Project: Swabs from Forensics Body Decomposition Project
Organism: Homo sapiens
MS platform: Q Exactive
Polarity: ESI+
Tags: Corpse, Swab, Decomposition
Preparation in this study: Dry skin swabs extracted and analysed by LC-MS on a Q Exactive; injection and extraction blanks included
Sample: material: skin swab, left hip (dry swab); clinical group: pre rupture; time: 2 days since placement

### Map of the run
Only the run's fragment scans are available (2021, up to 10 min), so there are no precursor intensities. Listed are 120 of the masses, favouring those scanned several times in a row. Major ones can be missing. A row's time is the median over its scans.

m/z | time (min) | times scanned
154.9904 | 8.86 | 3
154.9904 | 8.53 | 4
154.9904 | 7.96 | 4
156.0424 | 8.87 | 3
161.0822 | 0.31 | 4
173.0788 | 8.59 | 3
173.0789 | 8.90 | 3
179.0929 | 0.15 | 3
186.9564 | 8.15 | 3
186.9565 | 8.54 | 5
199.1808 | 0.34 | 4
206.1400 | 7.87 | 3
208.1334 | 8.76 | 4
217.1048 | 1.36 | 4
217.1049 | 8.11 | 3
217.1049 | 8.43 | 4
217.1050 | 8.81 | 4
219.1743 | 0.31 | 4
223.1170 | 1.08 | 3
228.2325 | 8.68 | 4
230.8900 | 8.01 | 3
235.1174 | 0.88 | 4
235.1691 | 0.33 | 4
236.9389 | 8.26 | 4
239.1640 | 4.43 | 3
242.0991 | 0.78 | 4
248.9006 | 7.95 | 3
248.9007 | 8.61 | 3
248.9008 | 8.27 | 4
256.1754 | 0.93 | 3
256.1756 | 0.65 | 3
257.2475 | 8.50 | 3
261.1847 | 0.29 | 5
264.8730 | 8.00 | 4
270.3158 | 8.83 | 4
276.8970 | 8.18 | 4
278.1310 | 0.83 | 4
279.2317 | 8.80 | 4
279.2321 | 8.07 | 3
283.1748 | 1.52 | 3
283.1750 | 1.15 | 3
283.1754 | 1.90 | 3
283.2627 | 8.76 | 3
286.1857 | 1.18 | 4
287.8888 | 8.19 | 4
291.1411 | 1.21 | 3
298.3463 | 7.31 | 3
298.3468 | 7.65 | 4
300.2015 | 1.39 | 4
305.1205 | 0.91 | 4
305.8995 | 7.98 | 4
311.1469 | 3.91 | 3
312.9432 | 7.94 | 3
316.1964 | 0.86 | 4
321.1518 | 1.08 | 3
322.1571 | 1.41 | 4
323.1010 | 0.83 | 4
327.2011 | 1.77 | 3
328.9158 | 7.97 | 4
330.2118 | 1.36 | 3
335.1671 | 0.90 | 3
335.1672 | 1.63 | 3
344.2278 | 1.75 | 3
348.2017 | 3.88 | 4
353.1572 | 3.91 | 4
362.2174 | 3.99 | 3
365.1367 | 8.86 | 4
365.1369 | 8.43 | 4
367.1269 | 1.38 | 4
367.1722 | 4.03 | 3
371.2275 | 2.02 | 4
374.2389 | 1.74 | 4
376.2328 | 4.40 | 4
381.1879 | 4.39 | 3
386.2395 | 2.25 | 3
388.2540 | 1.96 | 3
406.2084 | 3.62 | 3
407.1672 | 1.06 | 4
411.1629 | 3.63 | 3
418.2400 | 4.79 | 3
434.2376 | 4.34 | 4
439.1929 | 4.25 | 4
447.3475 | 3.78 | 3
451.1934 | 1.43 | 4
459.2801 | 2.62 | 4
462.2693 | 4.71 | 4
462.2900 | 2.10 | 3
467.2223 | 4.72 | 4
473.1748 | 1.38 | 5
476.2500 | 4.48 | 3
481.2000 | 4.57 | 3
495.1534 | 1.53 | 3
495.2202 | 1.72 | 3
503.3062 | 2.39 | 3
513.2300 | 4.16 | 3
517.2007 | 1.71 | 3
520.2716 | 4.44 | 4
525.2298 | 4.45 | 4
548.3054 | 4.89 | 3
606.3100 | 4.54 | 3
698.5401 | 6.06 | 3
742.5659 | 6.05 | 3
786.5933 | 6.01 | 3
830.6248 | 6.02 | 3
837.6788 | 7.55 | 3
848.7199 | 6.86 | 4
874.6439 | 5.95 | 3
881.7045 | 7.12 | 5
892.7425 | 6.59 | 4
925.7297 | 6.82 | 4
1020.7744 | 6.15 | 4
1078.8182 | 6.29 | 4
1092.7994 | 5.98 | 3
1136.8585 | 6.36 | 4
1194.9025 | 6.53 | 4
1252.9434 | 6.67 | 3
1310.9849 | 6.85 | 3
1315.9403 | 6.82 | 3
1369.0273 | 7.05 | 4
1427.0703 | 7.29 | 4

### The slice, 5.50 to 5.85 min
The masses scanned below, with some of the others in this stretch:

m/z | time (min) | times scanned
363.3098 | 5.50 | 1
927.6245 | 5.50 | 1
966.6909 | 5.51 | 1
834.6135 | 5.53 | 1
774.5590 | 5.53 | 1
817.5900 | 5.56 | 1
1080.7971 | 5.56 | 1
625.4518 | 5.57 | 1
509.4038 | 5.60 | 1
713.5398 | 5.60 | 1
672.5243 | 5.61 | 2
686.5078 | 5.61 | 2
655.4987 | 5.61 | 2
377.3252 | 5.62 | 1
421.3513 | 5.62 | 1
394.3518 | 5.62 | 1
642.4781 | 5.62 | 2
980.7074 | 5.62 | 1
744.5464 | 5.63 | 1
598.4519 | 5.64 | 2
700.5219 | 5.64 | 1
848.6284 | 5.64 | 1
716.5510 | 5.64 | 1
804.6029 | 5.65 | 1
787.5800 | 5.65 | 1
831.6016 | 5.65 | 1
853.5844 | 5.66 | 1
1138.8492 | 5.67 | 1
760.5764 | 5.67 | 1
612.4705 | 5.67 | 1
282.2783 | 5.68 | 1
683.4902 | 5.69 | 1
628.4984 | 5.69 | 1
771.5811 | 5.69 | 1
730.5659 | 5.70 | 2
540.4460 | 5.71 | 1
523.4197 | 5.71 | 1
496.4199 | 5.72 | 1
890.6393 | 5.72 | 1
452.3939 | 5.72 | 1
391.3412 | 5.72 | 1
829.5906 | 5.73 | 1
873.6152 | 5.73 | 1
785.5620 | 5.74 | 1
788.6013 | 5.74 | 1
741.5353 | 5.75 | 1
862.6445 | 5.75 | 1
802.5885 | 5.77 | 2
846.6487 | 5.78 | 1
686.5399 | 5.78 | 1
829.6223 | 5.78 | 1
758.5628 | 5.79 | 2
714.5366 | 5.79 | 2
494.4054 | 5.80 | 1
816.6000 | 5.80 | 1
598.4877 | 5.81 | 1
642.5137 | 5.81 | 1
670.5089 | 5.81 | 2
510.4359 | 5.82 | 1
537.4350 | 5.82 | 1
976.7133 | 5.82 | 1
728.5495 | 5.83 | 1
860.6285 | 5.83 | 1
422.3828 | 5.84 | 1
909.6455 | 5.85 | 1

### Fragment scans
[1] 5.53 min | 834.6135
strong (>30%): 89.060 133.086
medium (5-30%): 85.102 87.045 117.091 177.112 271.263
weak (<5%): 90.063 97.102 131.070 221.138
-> [M+NH4]+ of C41H84O15; a weak lead is CCCCCCCCCCCCCOCCOCCOCCOCCOCCOCCOCCOCCOCCOCCOCCOCCOCCOCCO or something close to it. Estimated probability 0.51.
Possible structures for C41H84O15 [M+NH4]+ (probability): CCCCCCCCCCCCCOCCOCCOCCOCCOCCOCCOCCOCCOCCOCCOCCOCCOCCOCCO 37%; CC(C)CCCCCCCCCCOCCOCCOCCOCCOCCOCCOCCOCCOCCOCCOCCOCCOCCOCCO 5%; none of these 58%

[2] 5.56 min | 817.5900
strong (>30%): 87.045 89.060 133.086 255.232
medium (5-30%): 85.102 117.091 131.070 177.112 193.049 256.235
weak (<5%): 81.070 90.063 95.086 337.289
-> Appears at about the same time as scan 1, and together they fit one molecule, C41H84O15, as [M+NH4]+ there and [M+H]+ here. The ion is then C41H85O15+.
Possible structures for C41H84O15 [M+H]+ (probability): CCCCCCCCCCCCCOCCOCCOCCOCCOCCOCCOCCOCCOCCOCCOCCOCCOCCOCCO 43%; none of these 57%

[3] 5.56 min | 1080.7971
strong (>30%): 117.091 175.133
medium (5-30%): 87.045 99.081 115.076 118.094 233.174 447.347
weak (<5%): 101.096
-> Tentatively CC(O)COC(C)COC(C)COC(C)COC(C)COC(C)COC(C)COC(C)COC(C)COC(C)COC(C)COC(C)COC(C)COC(C)COC(C)COC(C)COC(C)COC(C)CO (C54H110O19, [M+NH4]+). Estimated probability 0.63. Class: Organooxygen compounds.
Possible structures for C54H110O19 [M+NH4]+ (probability): CC(O)COC(C)COC(C)COC(C)COC(C)COC(C)COC(C)COC(C)COC(C)COC(C)COC(C)COC(C)COC(C)COC(C)COC(C)COC(C)COC(C)COC(C)CO 63%; none of these 37%

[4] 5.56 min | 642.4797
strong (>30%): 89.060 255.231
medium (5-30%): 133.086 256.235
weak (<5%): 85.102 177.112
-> [M+NH4]+ of C32H64O11; a weak lead is CCCCCCCCCCCCCC(=O)OCCOCCOCCOCCOCCOCCOCCOCCOCCO or something close to it. Estimated probability 0.69. Class: Fatty Acyls.

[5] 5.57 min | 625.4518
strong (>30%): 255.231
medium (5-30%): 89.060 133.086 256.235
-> Appears at about the same time as scan 4, and the two masses fit one molecule, C32H64O11, as [M+NH4]+ there and [M+H]+ here. Likely CCCCCCCCCCCCCC(=O)OCCOCCOCCOCCOCCOCCOCCOCCOCCO or a close isomer (C32H64O11, [M+H]+). Estimated probability 0.72.

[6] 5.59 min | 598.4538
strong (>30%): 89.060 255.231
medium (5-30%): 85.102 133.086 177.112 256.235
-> [M+NH4]+ of C30H60O10; a weak lead is CCCCCCCCCCCCCC(=O)OCCOCCOCCOCCOCCOCCOCCOCCO or something close to it. Estimated probability 0.66. Class: Fatty Acyls.

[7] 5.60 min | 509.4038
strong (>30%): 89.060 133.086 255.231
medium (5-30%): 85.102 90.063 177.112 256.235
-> The ion is C27H57O8+. Estimated probability 0.93. Class: Organooxygen compounds.

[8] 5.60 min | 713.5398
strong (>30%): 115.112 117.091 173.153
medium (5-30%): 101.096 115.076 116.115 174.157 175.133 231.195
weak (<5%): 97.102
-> Best ion formula, uncertain: C37H77O12+. This ion alone may not settle the call. Estimated probability 0.88.

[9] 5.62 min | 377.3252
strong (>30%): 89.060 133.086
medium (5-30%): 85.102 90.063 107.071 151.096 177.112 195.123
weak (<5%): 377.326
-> C21H45O5+; most likely C21H44O5 as [M+H]+. No structure assigned. Estimated probability 1.00. Class: Organooxygen compounds.
Possible structures for C21H44O5 [M+H]+ (probability): 2-[2-[2-(2-tridecoxyethoxy)ethoxy]ethoxy]ethanol, CCCCCCCCCCCCCOCCOCCOCCOCCO 43%; 2-[2-[2-[2-(11-methyldodecoxy)ethoxy]ethoxy]ethoxy]ethanol, CC(C)CCCCCCCCCCOCCOCCOCCOCCO 5%; none of these 52%

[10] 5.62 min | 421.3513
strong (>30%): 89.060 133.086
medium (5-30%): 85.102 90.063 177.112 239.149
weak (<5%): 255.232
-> Level 3: related to the [M+H]+ ion of Laureth-5, CCCCCCCCCCCCOCCOCCOCCOCCOCCO, with +CH2 (+14.0157 Da). So [M+H]+ of C23H48O6. Most simply one more CH2 (methylated form or homolog), position undetermined. The link is tentative.

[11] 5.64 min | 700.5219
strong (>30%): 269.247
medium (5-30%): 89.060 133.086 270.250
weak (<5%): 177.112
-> C35H74NO12+; most likely C35H70O12 as [M+NH4]+. No structure assigned. Estimated probability 0.92. Class: Fatty Acyls.
Possible structures for C35H70O12 [M+NH4]+ (probability): CCCCCCCCCCCCCCC(=O)OCCOCCOCCOCCOCCOCCOCCOCCOCCOCCO (in silico) 16%; CC(C)CCCCCCCCCCCC(=O)OCCOCCOCCOCCOCCOCCOCCOCCOCCOCCO (in silico) 3%; none of these 81%

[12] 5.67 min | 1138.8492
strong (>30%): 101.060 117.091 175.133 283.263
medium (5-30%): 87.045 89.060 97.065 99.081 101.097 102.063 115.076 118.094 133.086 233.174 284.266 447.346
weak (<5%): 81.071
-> Tentatively CC(O)COC(C)COC(C)COC(C)COC(C)COC(C)COC(C)COC(C)COC(C)COC(C)COC(C)COC(C)COC(C)COC(C)COC(C)COC(C)COC(C)COC(C)COC(C)CO (C57H116O20, [M+NH4]+). Estimated probability 0.60.
Possible structures for C57H116O20 [M+NH4]+ (probability): CC(O)COC(C)COC(C)COC(C)COC(C)COC(C)COC(C)COC(C)COC(C)COC(C)COC(C)COC(C)COC(C)COC(C)COC(C)COC(C)COC(C)COC(C)COC(C)CO 60%; none of these 40%

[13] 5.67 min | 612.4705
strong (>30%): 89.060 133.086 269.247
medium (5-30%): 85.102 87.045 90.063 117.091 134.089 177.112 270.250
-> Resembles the [M+NH4]+ spectrum of Polidocanol (CCCCCCCCCCCCOCCOCCOCCOCCOCCOCCOCCOCCOCCO, m/z 600.4681); the precursor differs by +C. That gives C31H62O10 ([M+NH4]+). The scaffold is a hypothesis.

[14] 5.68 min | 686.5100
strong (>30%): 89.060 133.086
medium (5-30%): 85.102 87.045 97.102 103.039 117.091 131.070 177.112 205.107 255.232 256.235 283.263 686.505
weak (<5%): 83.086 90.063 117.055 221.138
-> C34H72NO12+; most likely C34H68O12 as [M+NH4]+. No structure assigned. A better scan would help confirm this. Estimated probability 0.80.
Possible structures for C34H68O12 [M+NH4]+ (probability): CCCCCCCCCCCCCCOCCOCCOCCOCCOCCOCCOCCOCCOCCOCC(=O)O 31%; none of these 69%

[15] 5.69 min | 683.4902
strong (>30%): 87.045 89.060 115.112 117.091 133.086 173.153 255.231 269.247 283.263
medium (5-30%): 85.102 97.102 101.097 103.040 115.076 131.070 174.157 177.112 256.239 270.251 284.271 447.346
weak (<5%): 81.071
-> Comes out with scan 11, and together they fit one molecule, C35H70O12, as [M+NH4]+ there and [M+H]+ here. Going by this scan only: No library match. No formula scored well. Low-mass fragments fit 103.040 C4H7O3+, 97.102 C7H13+, 89.060 C4H9O2+, 87.045 C4H7O2+, 85.102 C6H13+. Commonly read as 89.060 (polyethylene glycol unit), though other structures fit.

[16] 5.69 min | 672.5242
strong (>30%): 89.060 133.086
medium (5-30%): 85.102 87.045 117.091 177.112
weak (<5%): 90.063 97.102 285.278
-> C34H74NO11+; most likely C34H70O11 as [M+NH4]+. No structure assigned. Estimated probability 0.98. Class: Organooxygen compounds.
Possible structures for C34H70O11 [M+NH4]+ (probability): CCCCCCCCCCCCCCOCCOCCOCCOCCOCCOCCOCCOCCOCCOCCO 50%; none of these 50%

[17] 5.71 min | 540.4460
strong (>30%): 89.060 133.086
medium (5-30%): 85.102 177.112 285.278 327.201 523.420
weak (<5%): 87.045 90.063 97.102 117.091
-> [M+NH4]+ of C28H58O8; a weak lead is CCCCCCCCCCCCCCOCCOCCOCCOCCOCCOCCOCCO or something close to it. Estimated probability 0.53. Class: Organooxygen compounds.

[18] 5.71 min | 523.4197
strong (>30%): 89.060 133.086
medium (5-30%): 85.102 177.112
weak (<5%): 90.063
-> Comes out with scan 17, and the two masses fit one molecule, C28H58O8, as [M+NH4]+ there and [M+H]+ here. That would make the ion C28H59O8+.

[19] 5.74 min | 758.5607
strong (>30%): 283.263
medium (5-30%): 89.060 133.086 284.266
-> Likely CCCCCCCCCCCCCCCC(=O)OCCOCCOCCOCCOCCOCCOCCOCCOCCOCCOCCO or a close isomer (C38H76O13, [M+NH4]+). Estimated probability 0.72. Class: Fatty Acyls.

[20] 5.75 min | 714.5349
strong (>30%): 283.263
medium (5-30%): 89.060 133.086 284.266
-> Likely CCCCCCCCCCCCCCCC(=O)OCCOCCOCCOCCOCCOCCOCCOCCOCCOCCO or a close isomer (C36H72O12, [M+NH4]+). Estimated probability 0.74.

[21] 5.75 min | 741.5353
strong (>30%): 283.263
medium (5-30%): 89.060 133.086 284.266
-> Comes out with scan 19, and together they fit one molecule, C38H76O13, as [M+NH4]+ there and [M+H]+ here. Likely CCCCCCCCCCCCCCCC(=O)OCCOCCOCCOCCOCCOCCOCCOCCOCCOCCOCCO or a close isomer (C38H76O13, [M+H]+). Estimated probability 0.74.

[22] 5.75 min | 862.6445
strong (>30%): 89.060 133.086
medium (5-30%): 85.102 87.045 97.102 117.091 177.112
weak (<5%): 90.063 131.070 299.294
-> C43H92NO15+; most likely C43H88O15 as [M+NH4]+. No structure assigned. Estimated probability 0.96. Class: Organooxygen compounds.

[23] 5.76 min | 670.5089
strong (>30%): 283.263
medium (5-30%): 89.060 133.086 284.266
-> Likely CCCCCCCCCCCCCCCC(=O)OCCOCCOCCOCCOCCOCCOCCOCCOCCO or a close isomer (C34H68O11, [M+NH4]+). Estimated probability 0.71.

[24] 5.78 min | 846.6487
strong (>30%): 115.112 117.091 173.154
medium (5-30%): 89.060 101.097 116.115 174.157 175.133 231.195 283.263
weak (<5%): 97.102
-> C43H92NO14+; most likely C43H88O14 as [M+NH4]+. No structure assigned. Estimated probability 0.83. Class: Organooxygen compounds.
Possible structures for C43H88O14 [M+NH4]+ (probability): CCCCOCC(C)OCC(C)OCC(C)OCC(C)OCC(C)OCC(C)OCC(C)OCC(C)OCC(C)OCC(C)OCC(C)OCC(C)OCC(C)O (in silico) 17%; CCCCOC(C)COC(C)COC(C)COC(C)COC(C)COC(C)COC(C)COC(C)COC(C)COC(C)COC(C)COC(C)COC(C)CO 9%; none of these 74%

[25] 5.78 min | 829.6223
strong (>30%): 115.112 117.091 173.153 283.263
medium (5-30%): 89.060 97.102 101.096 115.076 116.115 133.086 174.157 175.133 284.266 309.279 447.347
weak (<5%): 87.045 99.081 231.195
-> Elutes with scan 24, and the two masses fit one molecule, C43H88O14, as [M+NH4]+ there and [M+H]+ here. The ion is then C43H89O14+.

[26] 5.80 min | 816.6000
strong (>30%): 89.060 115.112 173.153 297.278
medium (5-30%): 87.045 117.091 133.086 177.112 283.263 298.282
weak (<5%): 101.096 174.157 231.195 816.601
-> C41H86NO14+; most likely C41H82O14 as [M+NH4]+. No structure assigned. Estimated probability 0.86.
Possible structures for C41H82O14 [M+NH4]+ (probability): CCCCCCCCCCCCCCCCC(=O)OCCOCCOCCOCCOCCOCCOCCOCCOCCOCCOCCOCCO (in silico) 19%; none of these 81%

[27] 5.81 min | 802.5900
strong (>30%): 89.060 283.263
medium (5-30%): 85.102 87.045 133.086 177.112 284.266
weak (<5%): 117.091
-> Likely CCCCCCCCCCCCCCCC(=O)OCCOCCOCCOCCOCCOCCOCCOCCOCCOCCOCCOCCO or a close isomer (C40H80O14, [M+NH4]+). Estimated probability 0.72. Class: Fatty Acyls.

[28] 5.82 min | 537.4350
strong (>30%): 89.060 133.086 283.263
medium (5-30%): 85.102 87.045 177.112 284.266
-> Best ion formula, uncertain: C29H61O8+. This ion alone may not settle the call. Estimated probability 0.75.

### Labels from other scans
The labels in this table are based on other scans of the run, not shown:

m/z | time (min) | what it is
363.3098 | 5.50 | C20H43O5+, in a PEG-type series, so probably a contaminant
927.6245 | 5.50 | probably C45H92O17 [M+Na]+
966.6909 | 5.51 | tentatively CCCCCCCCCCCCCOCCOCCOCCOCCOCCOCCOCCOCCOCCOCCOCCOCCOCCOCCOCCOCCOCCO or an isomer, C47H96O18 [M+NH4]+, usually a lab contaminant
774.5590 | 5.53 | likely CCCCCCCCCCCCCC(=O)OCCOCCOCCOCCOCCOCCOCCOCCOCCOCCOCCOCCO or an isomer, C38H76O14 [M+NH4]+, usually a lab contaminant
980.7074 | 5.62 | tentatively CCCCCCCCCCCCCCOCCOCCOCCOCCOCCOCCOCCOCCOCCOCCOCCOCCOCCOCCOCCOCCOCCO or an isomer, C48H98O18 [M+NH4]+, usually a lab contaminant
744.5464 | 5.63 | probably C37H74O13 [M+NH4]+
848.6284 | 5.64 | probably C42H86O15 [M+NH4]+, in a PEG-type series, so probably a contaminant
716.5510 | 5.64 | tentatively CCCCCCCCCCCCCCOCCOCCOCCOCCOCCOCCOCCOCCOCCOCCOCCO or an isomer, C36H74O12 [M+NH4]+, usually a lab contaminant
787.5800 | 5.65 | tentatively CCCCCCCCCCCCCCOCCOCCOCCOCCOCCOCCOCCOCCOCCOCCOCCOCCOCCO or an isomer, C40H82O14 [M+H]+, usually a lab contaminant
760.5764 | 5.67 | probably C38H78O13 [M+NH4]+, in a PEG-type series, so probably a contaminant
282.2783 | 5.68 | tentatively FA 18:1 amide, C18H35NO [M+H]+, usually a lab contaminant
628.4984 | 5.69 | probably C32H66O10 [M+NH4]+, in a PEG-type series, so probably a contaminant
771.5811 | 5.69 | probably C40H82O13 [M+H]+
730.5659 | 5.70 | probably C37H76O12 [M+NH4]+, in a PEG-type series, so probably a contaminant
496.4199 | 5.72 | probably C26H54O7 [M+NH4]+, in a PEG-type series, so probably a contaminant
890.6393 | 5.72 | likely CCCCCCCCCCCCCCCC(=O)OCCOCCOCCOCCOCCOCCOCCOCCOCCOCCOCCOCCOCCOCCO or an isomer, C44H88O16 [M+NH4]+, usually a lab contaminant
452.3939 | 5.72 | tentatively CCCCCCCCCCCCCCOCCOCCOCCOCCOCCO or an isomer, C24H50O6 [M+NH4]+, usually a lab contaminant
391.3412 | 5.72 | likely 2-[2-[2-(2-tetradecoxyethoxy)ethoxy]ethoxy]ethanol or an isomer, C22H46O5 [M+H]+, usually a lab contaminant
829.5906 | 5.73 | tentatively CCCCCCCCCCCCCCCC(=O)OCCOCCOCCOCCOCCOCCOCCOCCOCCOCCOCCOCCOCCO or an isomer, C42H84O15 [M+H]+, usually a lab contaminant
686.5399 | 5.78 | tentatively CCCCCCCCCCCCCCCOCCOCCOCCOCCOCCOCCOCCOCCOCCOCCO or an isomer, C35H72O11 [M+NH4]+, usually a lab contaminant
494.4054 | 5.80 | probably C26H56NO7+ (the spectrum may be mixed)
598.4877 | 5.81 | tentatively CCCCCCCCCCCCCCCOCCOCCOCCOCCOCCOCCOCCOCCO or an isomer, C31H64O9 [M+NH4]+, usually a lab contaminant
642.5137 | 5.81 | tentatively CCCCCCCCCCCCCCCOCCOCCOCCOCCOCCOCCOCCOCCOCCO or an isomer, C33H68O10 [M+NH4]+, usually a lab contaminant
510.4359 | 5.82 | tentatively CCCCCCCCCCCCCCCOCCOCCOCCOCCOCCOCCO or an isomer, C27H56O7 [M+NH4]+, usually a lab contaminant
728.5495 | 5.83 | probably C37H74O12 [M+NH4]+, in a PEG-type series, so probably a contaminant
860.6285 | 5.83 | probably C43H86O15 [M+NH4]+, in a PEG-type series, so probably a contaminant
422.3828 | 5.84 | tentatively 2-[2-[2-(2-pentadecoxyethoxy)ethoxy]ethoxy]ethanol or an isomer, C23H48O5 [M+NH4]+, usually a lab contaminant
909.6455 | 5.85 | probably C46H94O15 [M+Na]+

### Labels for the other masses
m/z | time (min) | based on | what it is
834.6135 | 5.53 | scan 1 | tentatively CCCCCCCCCCCCCOCCOCCOCCOCCOCCOCCOCCOCCOCCOCCOCCOCCOCCOCCO or an isomer, C41H84O15 [M+NH4]+, usually a lab contaminant
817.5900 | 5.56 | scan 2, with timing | probably [M+H]+ of the molecule that gives 834.6135 (C41H84O15), usually a lab contaminant
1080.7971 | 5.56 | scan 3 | tentatively CC(O)COC(C)COC(C)COC(C)COC(C)COC(C)COC(C)COC(C)COC(C)COC(C)COC(C)COC(C)COC(C)COC(C)COC(C)COC(C)COC(C)COC(C)CO, C54H110O19 [M+NH4]+, usually a lab contaminant
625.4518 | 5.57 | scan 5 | likely CCCCCCCCCCCCCC(=O)OCCOCCOCCOCCOCCOCCOCCOCCOCCO or an isomer, C32H64O11 [M+H]+, usually a lab contaminant
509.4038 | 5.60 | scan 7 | C27H57O8+, in a PEG-type series, so probably a contaminant
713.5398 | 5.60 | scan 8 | tentatively C37H77O12+
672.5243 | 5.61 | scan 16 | probably C34H70O11 [M+NH4]+, in a PEG-type series, so probably a contaminant
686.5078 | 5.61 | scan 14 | probably C34H68O12 [M+NH4]+
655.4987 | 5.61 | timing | probably [M+H]+ of the molecule that gives 672.5243 (C34H70O11), in a PEG-type series, so probably a contaminant
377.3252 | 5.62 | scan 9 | probably C21H44O5 [M+H]+, in a PEG-type series, so probably a contaminant
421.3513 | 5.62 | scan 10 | probably C23H48O6 [M+H]+, in a PEG-type series, so probably a contaminant
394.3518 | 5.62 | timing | probably [M+NH4]+ of the molecule that gives 377.3252 (C21H44O5), in a PEG-type series, so probably a contaminant
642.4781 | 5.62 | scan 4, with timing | probably [M+NH4]+ of the molecule that gives 625.4518 (C32H64O11), usually a lab contaminant
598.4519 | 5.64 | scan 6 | tentatively CCCCCCCCCCCCCC(=O)OCCOCCOCCOCCOCCOCCOCCOCCO or an isomer, C30H60O10 [M+NH4]+, usually a lab contaminant
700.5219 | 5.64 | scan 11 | probably C35H70O12 [M+NH4]+
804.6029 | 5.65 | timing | probably [M+NH4]+ of the molecule that gives 787.5800 (C40H82O14), usually a lab contaminant
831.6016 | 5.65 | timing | probably [M+H]+ of the molecule that gives 848.6284 (C42H86O15), in a PEG-type series, so probably a contaminant
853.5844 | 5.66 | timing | probably [M+Na]+ of the molecule that gives 848.6284 (C42H86O15), in a PEG-type series, so probably a contaminant
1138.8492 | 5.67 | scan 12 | tentatively CC(O)COC(C)COC(C)COC(C)COC(C)COC(C)COC(C)COC(C)COC(C)COC(C)COC(C)COC(C)COC(C)COC(C)COC(C)COC(C)COC(C)COC(C)COC(C)CO, C57H116O20 [M+NH4]+, usually a lab contaminant
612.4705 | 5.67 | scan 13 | probably C31H62O10 [M+NH4]+
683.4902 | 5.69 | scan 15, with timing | probably [M+H]+ of the molecule that gives 700.5219 (C35H70O12)
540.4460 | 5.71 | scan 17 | tentatively CCCCCCCCCCCCCCOCCOCCOCCOCCOCCOCCOCCO or an isomer, C28H58O8 [M+NH4]+, usually a lab contaminant
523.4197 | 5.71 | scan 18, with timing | probably [M+H]+ of the molecule that gives 540.4460 (tentatively CCCCCCCCCCCCCCOCCOCCOCCOCCOCCOCCOCCO or an isomer), usually a lab contaminant
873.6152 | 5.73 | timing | probably [M+H]+ of the molecule that gives 890.6393 (C44H88O16), usually a lab contaminant
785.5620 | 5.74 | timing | probably [M+H]+ of the molecule that gives 802.5885 (C40H80O14), usually a lab contaminant
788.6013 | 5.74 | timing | probably [M+NH4]+ of the molecule that gives 771.5811 (C40H82O13)
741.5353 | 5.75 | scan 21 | likely CCCCCCCCCCCCCCCC(=O)OCCOCCOCCOCCOCCOCCOCCOCCOCCOCCOCCO or an isomer, C38H76O13 [M+H]+, usually a lab contaminant
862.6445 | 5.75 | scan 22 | probably C43H88O15 [M+NH4]+, in a PEG-type series, so probably a contaminant
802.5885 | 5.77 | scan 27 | likely CCCCCCCCCCCCCCCC(=O)OCCOCCOCCOCCOCCOCCOCCOCCOCCOCCOCCOCCO or an isomer, C40H80O14 [M+NH4]+, usually a lab contaminant
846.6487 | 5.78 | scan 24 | probably C43H88O14 [M+NH4]+
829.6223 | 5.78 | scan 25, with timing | probably [M+H]+ of the molecule that gives 846.6487 (C43H88O14)
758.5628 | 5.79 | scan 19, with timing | probably [M+NH4]+ of the molecule that gives 741.5353 (C38H76O13), usually a lab contaminant
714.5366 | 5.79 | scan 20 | likely CCCCCCCCCCCCCCCC(=O)OCCOCCOCCOCCOCCOCCOCCOCCOCCOCCO or an isomer, C36H72O12 [M+NH4]+, usually a lab contaminant
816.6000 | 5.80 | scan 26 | probably C41H82O14 [M+NH4]+, in a PEG-type series, so probably a contaminant
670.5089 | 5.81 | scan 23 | likely CCCCCCCCCCCCCCCC(=O)OCCOCCOCCOCCOCCOCCOCCOCCOCCO or an isomer, C34H68O11 [M+NH4]+, usually a lab contaminant
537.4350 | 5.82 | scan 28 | tentatively C29H61O8+
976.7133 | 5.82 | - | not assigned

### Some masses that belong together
- At 5.53 min, 2 masses probably come from one molecule, tentatively CCCCCCCCCCCCCOCCOCCOCCOCCOCCOCCOCCOCCOCCOCCOCCOCCOCCOCCO or an isomer (C41H84O15), usually a lab contaminant: 834.6135 [M+NH4]+ and 817.5900 [M+H]+.
- At 5.57 min, 2 masses probably come from one molecule, likely CCCCCCCCCCCCCC(=O)OCCOCCOCCOCCOCCOCCOCCOCCOCCO or an isomer (C32H64O11), usually a lab contaminant: 625.4518 [M+H]+ and 642.4781 [M+NH4]+.
- At 5.61 min, 2 masses probably come from one molecule, C34H70O11, in a PEG-type series, so probably a contaminant: 672.5243 [M+NH4]+ and 655.4987 [M+H]+.
- At 5.62 min, 2 masses probably come from one molecule, C21H44O5, in a PEG-type series, so probably a contaminant: 377.3252 [M+H]+ and 394.3518 [M+NH4]+.
- At 5.64 min, 2 masses probably come from one molecule, C35H70O12: 700.5219 [M+NH4]+ and 683.4902 [M+H]+.
- At 5.64 min, 3 masses probably come from one molecule, C42H86O15, in a PEG-type series, so probably a contaminant: 848.6284 [M+NH4]+, 831.6016 [M+H]+ and 853.5844 [M+Na]+.
- At 5.65 min, 2 masses probably come from one molecule, tentatively CCCCCCCCCCCCCCOCCOCCOCCOCCOCCOCCOCCOCCOCCOCCOCCOCCOCCO or an isomer (C40H82O14), usually a lab contaminant: 787.5800 [M+H]+ and 804.6029 [M+NH4]+.
- At 5.69 min, 2 masses probably come from one molecule, C40H82O13: 771.5811 [M+H]+ and 788.6013 [M+NH4]+.
- At 5.71 min, 2 masses probably come from one molecule, tentatively CCCCCCCCCCCCCCOCCOCCOCCOCCOCCOCCOCCO or an isomer (C28H58O8), usually a lab contaminant: 540.4460 [M+NH4]+ and 523.4197 [M+H]+.
- At 5.72 min, 2 masses probably come from one molecule, likely CCCCCCCCCCCCCCCC(=O)OCCOCCOCCOCCOCCOCCOCCOCCOCCOCCOCCOCCOCCOCCO or an isomer (C44H88O16), usually a lab contaminant: 890.6393 [M+NH4]+ and 873.6152 [M+H]+.
- At 5.75 min, 2 masses probably come from one molecule, likely CCCCCCCCCCCCCCCC(=O)OCCOCCOCCOCCOCCOCCOCCOCCOCCOCCOCCO or an isomer (C38H76O13), usually a lab contaminant: 741.5353 [M+H]+ and 758.5628 [M+NH4]+.
- At 5.77 min, 2 masses probably come from one molecule, likely CCCCCCCCCCCCCCCC(=O)OCCOCCOCCOCCOCCOCCOCCOCCOCCOCCOCCOCCO or an isomer (C40H80O14), usually a lab contaminant: 802.5885 [M+NH4]+ and 785.5620 [M+H]+.
- At 5.78 min, 2 masses probably come from one molecule, C43H88O14: 846.6487 [M+NH4]+ and 829.6223 [M+H]+.